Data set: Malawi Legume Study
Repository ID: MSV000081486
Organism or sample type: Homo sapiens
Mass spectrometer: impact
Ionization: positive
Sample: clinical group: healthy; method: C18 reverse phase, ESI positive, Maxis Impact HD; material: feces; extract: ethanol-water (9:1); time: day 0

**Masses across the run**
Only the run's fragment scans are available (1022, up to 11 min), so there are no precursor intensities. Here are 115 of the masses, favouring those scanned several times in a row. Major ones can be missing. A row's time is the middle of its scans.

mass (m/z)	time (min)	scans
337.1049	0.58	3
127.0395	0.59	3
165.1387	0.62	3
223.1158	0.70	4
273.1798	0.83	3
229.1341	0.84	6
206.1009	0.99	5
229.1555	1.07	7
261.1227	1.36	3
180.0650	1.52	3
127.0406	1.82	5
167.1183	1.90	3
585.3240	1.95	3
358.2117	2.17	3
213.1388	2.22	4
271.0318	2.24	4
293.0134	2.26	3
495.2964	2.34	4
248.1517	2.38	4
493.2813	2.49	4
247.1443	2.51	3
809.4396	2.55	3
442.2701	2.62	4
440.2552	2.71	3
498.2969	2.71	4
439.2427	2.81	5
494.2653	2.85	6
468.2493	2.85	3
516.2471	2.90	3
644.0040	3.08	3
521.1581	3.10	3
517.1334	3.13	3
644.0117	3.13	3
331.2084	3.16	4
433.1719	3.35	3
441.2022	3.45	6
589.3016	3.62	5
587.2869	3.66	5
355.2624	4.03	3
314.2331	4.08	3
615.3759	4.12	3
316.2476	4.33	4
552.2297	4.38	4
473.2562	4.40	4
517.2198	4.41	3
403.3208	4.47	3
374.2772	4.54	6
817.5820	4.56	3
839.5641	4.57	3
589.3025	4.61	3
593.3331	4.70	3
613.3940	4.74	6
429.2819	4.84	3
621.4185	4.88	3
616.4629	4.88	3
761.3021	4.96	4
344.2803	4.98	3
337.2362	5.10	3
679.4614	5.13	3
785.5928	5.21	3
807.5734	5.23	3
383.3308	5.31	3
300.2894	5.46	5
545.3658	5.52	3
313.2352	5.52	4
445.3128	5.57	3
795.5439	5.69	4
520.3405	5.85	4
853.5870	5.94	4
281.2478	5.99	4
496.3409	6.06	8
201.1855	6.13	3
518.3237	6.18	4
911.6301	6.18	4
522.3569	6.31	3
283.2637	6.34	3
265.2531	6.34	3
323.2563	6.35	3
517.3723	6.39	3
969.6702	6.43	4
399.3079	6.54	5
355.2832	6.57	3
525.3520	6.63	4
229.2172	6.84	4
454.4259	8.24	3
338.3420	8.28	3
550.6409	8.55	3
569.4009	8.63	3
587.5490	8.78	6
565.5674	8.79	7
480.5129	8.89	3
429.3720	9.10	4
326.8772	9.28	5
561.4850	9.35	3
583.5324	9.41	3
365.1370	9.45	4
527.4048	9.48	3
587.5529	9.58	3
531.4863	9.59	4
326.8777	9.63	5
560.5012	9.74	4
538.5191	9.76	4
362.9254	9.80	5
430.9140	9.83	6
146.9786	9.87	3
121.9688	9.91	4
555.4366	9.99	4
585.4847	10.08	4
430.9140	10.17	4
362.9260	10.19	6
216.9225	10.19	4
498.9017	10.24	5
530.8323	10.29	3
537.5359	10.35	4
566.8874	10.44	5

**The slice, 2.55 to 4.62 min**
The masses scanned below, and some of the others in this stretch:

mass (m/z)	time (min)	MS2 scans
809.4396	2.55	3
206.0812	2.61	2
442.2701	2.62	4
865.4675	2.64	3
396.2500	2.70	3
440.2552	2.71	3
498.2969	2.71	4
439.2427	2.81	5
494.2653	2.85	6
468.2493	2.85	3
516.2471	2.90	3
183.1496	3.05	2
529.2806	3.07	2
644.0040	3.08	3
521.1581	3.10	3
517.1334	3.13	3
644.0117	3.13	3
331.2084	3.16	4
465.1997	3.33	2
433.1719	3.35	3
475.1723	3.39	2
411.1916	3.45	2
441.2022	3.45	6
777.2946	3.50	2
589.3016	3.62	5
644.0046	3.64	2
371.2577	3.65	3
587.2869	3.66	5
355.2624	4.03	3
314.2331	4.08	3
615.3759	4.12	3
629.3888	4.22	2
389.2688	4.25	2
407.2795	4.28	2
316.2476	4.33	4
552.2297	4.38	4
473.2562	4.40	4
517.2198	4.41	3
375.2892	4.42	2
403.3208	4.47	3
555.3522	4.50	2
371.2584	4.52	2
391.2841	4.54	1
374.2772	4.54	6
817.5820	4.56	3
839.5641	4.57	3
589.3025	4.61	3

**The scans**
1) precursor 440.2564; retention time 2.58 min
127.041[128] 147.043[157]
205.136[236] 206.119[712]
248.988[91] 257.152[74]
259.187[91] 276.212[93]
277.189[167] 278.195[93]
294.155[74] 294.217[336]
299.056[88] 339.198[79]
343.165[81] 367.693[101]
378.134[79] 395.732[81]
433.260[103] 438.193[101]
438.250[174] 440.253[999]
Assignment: Ion formula probably C25H34N3O4+. Confidence 0.58.
Candidates for C25H33N3O4 [M+H]+, with the chance of each:
  11% O=C(C=Cc1ccc(O)cc1)NCCCCNCCCNC(=O)CCc1ccc(O)cc1 (in silico)
  89% something else
Fragment ions:
  343.165: C19H23N2O4+ loss of C6H11N
  339.198: C22H27O3+
  294.217: C16H28N3O2+
  206.119: C12H16NO2+
  147.043: C9H7O2+

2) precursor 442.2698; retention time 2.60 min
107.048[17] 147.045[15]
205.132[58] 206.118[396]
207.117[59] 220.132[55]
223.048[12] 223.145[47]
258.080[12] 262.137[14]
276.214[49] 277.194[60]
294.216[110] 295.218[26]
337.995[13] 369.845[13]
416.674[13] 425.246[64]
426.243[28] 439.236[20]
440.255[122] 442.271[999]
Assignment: C25H36N3O4+; most likely C25H35N3O4 as [M+H]+. No structure assigned. Confidence 0.83.
Candidates for C25H35N3O4 [M+H]+, with the chance of each:
  11% NCCCCN(CCCNC(=O)CCc1ccc(O)cc1)C(=O)CCc1ccc(O)cc1 (in silico)
  5% O=C(CCc1ccc(O)cc1)NCCCCNCCCNC(=O)CCc1ccc(O)cc1 (in silico)
  84% something else
Fragment ions:
  442.271: C25H36N3O4+ (precursor)
  425.246: C25H33N2O4+ loss of NH3
  294.216: C16H28N3O2+
  277.194: C21H25+
  223.145: C12H19N2O2+
  220.132: C13H18NO2+
  207.117: C16H15+
  206.118: C12H16NO2+

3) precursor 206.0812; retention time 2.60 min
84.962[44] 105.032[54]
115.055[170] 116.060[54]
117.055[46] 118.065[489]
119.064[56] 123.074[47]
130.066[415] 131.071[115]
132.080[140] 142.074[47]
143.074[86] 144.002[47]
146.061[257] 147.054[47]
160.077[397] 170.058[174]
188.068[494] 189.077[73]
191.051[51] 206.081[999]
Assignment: Likely Indolelactic acid, O=C(O)C(O)Cc1c[nH]c2ccccc12 (C11H11NO3, [M+H]+). Confidence 0.87.
Candidates for C11H11NO3 [M+H]+, with the chance of each:
  87% Indolelactic acid, O=C(O)C(O)Cc1c[nH]c2ccccc12
  13% something else
Fragment ions:
  206.081: C11H12NO3+ (precursor)
  160.077: C10H10NO+ loss of CH2O2
  146.061: C9H8NO+ loss of C2H4O2
  132.080: C9H10N+ (piece *Cc1c[nH]c2ccccc12)
  130.066: C9H8N+ indolylmethyl (quinolinium)
  118.065: C8H8N+ (piece *c1c[nH]c2ccccc12)
  117.055: C5H9O3+ loss of C6H3N
  115.055: C9H7+ loss of C2H5NO3
  105.032: C7H5O+

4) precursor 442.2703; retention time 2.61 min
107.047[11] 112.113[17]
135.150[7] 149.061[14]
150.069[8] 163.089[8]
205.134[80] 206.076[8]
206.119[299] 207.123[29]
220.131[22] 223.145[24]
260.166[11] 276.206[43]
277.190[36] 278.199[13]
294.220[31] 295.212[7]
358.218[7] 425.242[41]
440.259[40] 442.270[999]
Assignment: C25H36N3O4+; most likely C25H35N3O4 as [M+H]+. No structure assigned. Confidence 0.86.
Candidates for C25H35N3O4 [M+H]+, with the chance of each:
  11% NCCCCN(CCCNC(=O)CCc1ccc(O)cc1)C(=O)CCc1ccc(O)cc1 (in silico)
  5% O=C(CCc1ccc(O)cc1)NCCCCNCCCNC(=O)CCc1ccc(O)cc1 (in silico)
  84% something else
Fragment ions:
  442.270: C25H36N3O4+ (precursor)
  425.242: C25H33N2O4+ loss of NH3
  277.190: C16H25N2O2+
  276.206: C16H26N3O+
  223.145: C12H19N2O2+
  220.131: C8H18N3O4+
  206.119: C12H16NO2+
  205.134: C12H17N2O+
  149.061: C9H9O2+
  112.113: C7H14N+

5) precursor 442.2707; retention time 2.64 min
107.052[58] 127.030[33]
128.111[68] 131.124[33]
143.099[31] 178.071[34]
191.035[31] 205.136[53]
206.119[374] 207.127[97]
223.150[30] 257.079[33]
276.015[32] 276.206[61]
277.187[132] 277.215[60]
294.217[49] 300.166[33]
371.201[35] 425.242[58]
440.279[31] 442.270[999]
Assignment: Ion formula probably C25H36N3O4+. A better scan would help confirm this. Confidence 0.78.
Fragment ions:
  442.270: C25H36N3O4+ (precursor)
  425.242: C25H33N2O4+ loss of NH3
  294.217: C16H28N3O2+
  276.206: C16H26N3O+
  223.150: C17H19+
  206.119: C12H16NO2+
  191.035: C10H7O4+

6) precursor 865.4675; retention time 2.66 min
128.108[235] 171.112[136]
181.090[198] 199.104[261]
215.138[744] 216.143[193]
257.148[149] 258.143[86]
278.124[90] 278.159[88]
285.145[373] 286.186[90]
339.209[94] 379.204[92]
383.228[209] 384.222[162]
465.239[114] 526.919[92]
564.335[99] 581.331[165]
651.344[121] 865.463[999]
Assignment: Low-mass fragments fit 128.108 C7H14NO+. Formula: undetermined. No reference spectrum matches.

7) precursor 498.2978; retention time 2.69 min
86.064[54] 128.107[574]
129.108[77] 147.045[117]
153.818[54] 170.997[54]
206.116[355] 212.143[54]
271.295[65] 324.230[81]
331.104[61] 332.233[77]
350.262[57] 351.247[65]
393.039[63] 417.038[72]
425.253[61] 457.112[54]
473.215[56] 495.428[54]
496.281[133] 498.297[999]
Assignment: Formula: undetermined. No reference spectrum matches.

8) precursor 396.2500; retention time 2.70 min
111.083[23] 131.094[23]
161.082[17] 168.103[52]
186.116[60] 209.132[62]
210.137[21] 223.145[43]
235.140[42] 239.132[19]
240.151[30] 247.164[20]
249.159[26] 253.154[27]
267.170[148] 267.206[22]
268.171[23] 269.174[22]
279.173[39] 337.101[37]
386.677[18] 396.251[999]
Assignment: Losses from the precursor: C5H7NO3 to 267.206. Formula candidates: C20H34N3O5+, score 0.25. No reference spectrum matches.

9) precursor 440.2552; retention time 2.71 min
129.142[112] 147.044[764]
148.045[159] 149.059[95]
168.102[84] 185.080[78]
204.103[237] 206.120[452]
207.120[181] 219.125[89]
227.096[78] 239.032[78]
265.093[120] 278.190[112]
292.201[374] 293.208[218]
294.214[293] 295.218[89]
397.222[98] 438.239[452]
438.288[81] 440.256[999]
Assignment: C25H34N3O4+; most likely C25H33N3O4 as [M+H]+. No structure assigned. Confidence 0.82.
Candidates for C25H33N3O4 [M+H]+, with the chance of each:
  11% O=C(C=Cc1ccc(O)cc1)NCCCCNCCCNC(=O)CCc1ccc(O)cc1 (in silico)
  5% O=C(C=Cc1ccc(O)cc1)NCCCNCCCCNC(=O)CCc1ccc(O)cc1 (in silico)
  84% something else
Fragment ions:
  440.256: C25H34N3O4+ (precursor)
  292.201: C16H26N3O2+
  278.190: C20H24N+
  204.103: C12H14NO2+
  185.080: C9H13O4+
  168.102: C9H14NO2+
  149.059: C9H9O2+
  147.044: C9H7O2+

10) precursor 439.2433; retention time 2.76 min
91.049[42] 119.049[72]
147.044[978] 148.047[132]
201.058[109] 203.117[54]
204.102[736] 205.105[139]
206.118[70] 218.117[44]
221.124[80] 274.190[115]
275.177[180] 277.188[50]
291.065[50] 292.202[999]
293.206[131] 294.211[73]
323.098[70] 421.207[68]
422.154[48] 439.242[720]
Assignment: [M+H]+ of C25H31N3O4; a weak lead is Dicoumaroyl Spermidine, O=C(C=Cc1ccc(O)cc1)NCCCCNCCCNC(=O)C=Cc1ccc(O)cc1 or something close to it. The selected precursor is its M+1 isotope peak. Confidence 0.62.

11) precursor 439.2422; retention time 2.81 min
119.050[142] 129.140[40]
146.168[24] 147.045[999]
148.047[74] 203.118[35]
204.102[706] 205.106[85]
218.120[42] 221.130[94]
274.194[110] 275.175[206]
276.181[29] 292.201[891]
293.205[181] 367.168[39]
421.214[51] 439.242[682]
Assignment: [M+H]+ of C25H31N3O4; probably Dicoumaroyl Spermidine, O=C(C=Cc1ccc(O)cc1)NCCCCNCCCNC(=O)C=Cc1ccc(O)cc1 or a near isomer. The selected precursor is its M+1 isotope peak. Confidence 0.76.

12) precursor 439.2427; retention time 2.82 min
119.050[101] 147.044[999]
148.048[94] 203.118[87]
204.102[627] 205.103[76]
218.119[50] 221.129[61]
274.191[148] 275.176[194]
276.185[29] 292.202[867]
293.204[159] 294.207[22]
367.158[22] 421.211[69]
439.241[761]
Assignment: [M+H]+ of C25H31N3O4; probably Dicoumaroyl Spermidine, O=C(C=Cc1ccc(O)cc1)NCCCCNCCCNC(=O)C=Cc1ccc(O)cc1 or a near isomer. The selected precursor is its M+1 isotope peak. Confidence 0.74.

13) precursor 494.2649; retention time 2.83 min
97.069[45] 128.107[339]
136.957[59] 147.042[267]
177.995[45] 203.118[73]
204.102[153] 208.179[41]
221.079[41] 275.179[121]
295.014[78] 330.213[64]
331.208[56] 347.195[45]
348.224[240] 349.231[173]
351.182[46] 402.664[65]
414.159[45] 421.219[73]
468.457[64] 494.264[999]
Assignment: Ion formula probably C28H36N3O5+. Confidence 0.53.
Fragment ions:
  494.264: C28H36N3O5+ (precursor)
  347.195: C19H27N2O4+
  331.208: C24H27O+
  275.179: C21H23+
  204.102: C12H14NO2+
  203.118: C12H15N2O+
  128.107: C7H14NO+

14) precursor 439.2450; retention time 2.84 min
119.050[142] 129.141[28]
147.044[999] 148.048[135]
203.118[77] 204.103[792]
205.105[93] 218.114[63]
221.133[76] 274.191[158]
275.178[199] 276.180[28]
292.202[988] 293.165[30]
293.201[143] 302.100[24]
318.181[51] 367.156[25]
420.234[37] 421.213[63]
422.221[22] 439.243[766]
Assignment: [M+H]+ of C25H31N3O4; a weak lead is Dicoumaroyl Spermidine, O=C(C=Cc1ccc(O)cc1)NCCCCNCCCNC(=O)C=Cc1ccc(O)cc1 or something close to it. The selected precursor is its M+1 isotope peak. Confidence 0.51.

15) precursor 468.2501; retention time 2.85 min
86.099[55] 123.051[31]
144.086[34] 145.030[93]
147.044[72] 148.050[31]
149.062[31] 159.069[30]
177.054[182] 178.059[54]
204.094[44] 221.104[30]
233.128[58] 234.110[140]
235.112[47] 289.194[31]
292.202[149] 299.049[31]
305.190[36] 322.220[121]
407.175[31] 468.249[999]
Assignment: C26H34N3O5+; most likely C26H33N3O5 as [M+H]+. No structure assigned. Confidence 0.97.
Candidates for C26H33N3O5 [M+H]+, with the chance of each:
  24% COc1cc(C=CC(=O)NCCCNCCCCNC(=O)C=Cc2ccc(O)cc2)ccc1O
  13% COc1cc(C=CC(=O)N(CCCN)CCCCNC(=O)C=Cc2ccc(O)cc2)ccc1O
  8% COc1cc(C=CC(=O)NCCCN(CCCCN)C(=O)C=Cc2ccc(O)cc2)ccc1O
  6% COc1cc(C=CC(=O)N(CCCCN)CCCNC(=O)C=Cc2ccc(O)cc2)ccc1O
  6% COc1cc(C=CC(=O)NCCCCNCCCNC(=O)C=Cc2ccc(O)cc2)ccc1O
  43% something else
Fragment ions:
  468.249: C26H34N3O5+ (precursor)
  305.190: C22H25O+
  292.202: C16H26N3O2+
  289.194: C22H25+
  234.110: C8H16N3O5+
  233.128: C13H17N2O2+
  177.054: C10H9O3+
  147.044: C9H7O2+

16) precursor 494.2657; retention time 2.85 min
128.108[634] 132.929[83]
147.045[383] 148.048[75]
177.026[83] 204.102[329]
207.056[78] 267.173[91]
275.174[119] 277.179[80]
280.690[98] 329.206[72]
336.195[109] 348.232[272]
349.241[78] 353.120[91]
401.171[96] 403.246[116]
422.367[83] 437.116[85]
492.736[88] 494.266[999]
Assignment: Ion formula probably C28H36N3O5+. A better scan would help confirm this. Confidence 0.84.
Fragment ions:
  494.266: C28H36N3O5+ (precursor)
  348.232: C24H30NO+
  336.195: C22H26NO2+
  329.206: C16H29N2O5+
  275.174: C16H23N2O2+
  207.056: C13H7N2O+
  204.102: C12H14NO2+
  147.045: C9H7O2+
  128.108: C7H14NO+

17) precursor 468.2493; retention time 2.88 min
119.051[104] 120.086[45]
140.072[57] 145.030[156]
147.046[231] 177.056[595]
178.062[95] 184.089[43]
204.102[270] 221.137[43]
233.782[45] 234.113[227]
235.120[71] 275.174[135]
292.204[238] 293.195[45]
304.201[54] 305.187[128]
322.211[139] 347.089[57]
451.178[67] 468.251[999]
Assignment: [M+H]+ of C26H33N3O5; a weak lead is COc1cc(C=CC(=O)NCCCCNCCCNC(=O)C=Cc2ccc(O)cc2)ccc1O or something close to it. Confidence 0.52.
Candidates for C26H33N3O5 [M+H]+, with the chance of each:
  6% COc1cc(C=CC(=O)NCCCCNCCCNC(=O)C=Cc2ccc(O)cc2)ccc1O
  5% COc1cc(C=CC(=O)NCCCNCCCCNC(=O)C=Cc2ccc(O)cc2)ccc1O
  4% COc1cc(C=CC(=O)N(CCCCN)CCCNC(=O)C=Cc2ccc(O)cc2)ccc1O
  4% COc1cc(C=CC(=O)N(CCCN)CCCCNC(=O)C=Cc2ccc(O)cc2)ccc1O
  3% COc1cc(C=CC(=O)NCCCN(CCCCN)C(=O)C=Cc2ccc(O)cc2)ccc1O
  78% something else
Fragment ions:
  468.251: C26H34N3O5+ (precursor)
  322.211: C17H28N3O3+
  305.187: C17H25N2O3+
  304.201: C17H26N3O2+
  275.174: C16H23N2O2+
  234.113: C13H16NO3+
  204.102: C12H14NO2+
  178.062: C8H8N3O2+
  177.056: C10H9O3+
  145.030: C9H5O2+

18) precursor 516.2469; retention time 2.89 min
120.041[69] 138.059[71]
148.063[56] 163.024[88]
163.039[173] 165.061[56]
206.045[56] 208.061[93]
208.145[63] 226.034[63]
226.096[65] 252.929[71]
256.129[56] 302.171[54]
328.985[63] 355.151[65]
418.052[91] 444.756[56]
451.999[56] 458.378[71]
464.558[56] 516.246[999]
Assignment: C28H35N3NaO5+; most likely C28H35N3O5 as [M+Na]+. No structure assigned. This ion alone may not settle the call. Confidence 0.91.
Fragment ions:
  516.246: C28H35N3NaO5+ (precursor)
  355.151: C19H24NaO5+
  208.145: C11H18N3O+
  208.061: C10H10NO4+
  206.045: C10H8NO4+
  163.039: C9H7O3+

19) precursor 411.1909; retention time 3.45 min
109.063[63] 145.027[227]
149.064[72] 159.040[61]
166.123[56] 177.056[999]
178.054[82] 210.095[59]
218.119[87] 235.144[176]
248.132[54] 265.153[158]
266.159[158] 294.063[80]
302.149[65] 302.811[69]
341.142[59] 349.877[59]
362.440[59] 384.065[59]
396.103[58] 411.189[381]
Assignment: C23H27N2O5+; most likely C23H26N2O5 as [M+H]+. No structure assigned. Confidence 0.98. Class: Cinnamic acids and derivatives.
Candidates for C23H26N2O5 [M+H]+, with the chance of each:
  39% COc1cc(C=CC(=O)NCCCCNC(=O)C=Cc2ccc(O)cc2)ccc1O
  3% Coumaroyl feruloylputrescine, COc1cc(C=CC(=O)N(CCCCN)C(=O)C=Cc2ccc(O)cc2)ccc1O
  58% something else
Fragment ions:
  411.189: C23H27N2O5+ (precursor)
  265.153: C14H21N2O3+
  235.144: C13H19N2O2+
  218.119: C13H16NO2+
  177.056: C10H9O3+
  166.123: C10H16NO+
  159.040: C5H7N2O4+

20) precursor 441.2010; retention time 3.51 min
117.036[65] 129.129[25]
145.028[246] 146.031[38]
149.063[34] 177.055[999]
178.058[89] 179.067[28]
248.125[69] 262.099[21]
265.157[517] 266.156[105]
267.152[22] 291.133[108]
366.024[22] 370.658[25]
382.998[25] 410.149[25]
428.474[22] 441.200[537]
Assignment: Formula C24H28N2O6, ion [M+H]+. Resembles Diferuloyl putrescine (COc1cc(C=CC(=O)NCCCCNC(=O)C=Cc2ccc(O)c(OC)c2)ccc1O) but not peak for peak; possibly an isomer.
Fragment ions:
  441.200: C24H29N2O6+ (precursor)
  266.156: C18H20NO+
  265.157: C19H21O+
  177.055: C10H9O3+
  145.028: C9H5O2+

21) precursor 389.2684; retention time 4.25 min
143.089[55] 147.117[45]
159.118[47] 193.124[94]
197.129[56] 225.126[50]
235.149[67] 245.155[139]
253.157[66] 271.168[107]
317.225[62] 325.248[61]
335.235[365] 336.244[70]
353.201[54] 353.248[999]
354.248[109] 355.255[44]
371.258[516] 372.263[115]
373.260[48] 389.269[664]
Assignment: Composition C24H37O4+; not identified further. Confidence 1.00.
Fragment ions:
  389.269: C24H37O4+ (precursor)
  371.258: C24H35O3+ loss of H2O
  353.248: C24H33O2+ loss of 2 H2O
  335.235: C24H31O+ loss of 3 H2O
  317.225: C24H29+
  271.168: C18H23O2+
  245.155: C16H21O2+
  193.124: C12H17O2+
  159.118: C12H15+
  147.117: C11H15+

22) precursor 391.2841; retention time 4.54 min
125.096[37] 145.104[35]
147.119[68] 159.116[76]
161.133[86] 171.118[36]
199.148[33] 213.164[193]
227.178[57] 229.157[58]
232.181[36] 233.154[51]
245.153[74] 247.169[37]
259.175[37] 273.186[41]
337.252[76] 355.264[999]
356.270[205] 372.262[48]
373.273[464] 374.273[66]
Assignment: Composition C24H39O4+; not identified further. Confidence 1.00.
Fragment ions:
  373.273: C24H37O3+ loss of H2O
  355.264: C24H35O2+ loss of 2 H2O
  337.252: C24H33O+ loss of 3 H2O
  273.186: C18H25O2+
  245.153: C16H21O2+
  233.154: C15H21O2+
  229.157: C16H21O+
  227.178: C17H23+
  213.164: C16H21+
  161.133: C12H17+
  159.116: C12H15+

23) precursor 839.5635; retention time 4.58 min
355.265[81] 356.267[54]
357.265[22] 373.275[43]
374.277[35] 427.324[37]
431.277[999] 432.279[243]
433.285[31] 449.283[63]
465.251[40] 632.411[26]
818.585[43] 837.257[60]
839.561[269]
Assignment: Composition C48H80NaO10+; not identified further. Confidence 1.00.
Fragment ions:
  839.561: C48H80NaO10+ (precursor)
  465.251: C25H37O8+
  373.275: C24H37O3+
  355.265: C24H35O2+

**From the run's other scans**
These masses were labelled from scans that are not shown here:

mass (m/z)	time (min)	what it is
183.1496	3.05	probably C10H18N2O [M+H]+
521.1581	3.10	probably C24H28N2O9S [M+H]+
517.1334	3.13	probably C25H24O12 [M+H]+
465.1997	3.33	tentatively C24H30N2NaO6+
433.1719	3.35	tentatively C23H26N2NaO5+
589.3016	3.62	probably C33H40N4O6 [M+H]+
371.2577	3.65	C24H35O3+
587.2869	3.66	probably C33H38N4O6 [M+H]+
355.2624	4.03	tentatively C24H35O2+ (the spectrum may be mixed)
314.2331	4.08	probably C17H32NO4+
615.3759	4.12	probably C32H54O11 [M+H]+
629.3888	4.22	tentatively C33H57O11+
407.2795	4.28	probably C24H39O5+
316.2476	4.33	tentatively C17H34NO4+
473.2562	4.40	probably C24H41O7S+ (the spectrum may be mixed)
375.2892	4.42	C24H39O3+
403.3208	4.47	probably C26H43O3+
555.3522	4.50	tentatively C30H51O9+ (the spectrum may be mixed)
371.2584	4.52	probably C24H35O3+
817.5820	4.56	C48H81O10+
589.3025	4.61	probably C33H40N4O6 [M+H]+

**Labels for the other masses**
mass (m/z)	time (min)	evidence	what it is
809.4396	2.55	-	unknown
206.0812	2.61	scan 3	likely Indolelactic acid, C11H11NO3 [M+H]+
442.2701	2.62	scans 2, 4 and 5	probably C25H35N3O4 [M+H]+
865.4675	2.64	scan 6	unknown
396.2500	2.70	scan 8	unknown
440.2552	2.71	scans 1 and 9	probably C25H33N3O4 [M+H]+
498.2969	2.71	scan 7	unknown
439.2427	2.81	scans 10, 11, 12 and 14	perhaps an isotope peak of C25H32N3O4+
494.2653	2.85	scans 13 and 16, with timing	probably [M+H]+ of the molecule that gives 516.2471 (C28H35N3O5)
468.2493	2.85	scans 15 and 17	tentatively COc1cc(C=CC(=O)NCCCCNCCCNC(=O)C=Cc2ccc(O)cc2)ccc1O or an isomer, C26H33N3O5 [M+H]+
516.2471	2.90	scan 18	probably C28H35N3O5 [M+Na]+
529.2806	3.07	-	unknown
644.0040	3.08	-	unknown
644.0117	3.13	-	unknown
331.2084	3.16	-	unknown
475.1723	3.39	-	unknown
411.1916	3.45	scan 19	probably C23H26N2O5 [M+H]+
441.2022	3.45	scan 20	tentatively Diferuloyl putrescine or an isomer, C24H28N2O6 [M+H]+
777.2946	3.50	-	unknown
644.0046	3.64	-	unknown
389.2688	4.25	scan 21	C24H37O4+
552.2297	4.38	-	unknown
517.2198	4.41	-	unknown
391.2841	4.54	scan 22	C24H39O4+
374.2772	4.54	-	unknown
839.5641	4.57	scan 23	C48H80NaO10+

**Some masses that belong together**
- At 2.90 min, 2 masses probably come from one molecule, C28H35N3O5: 516.2471 [M+Na]+ and 494.2653 [M+H]+.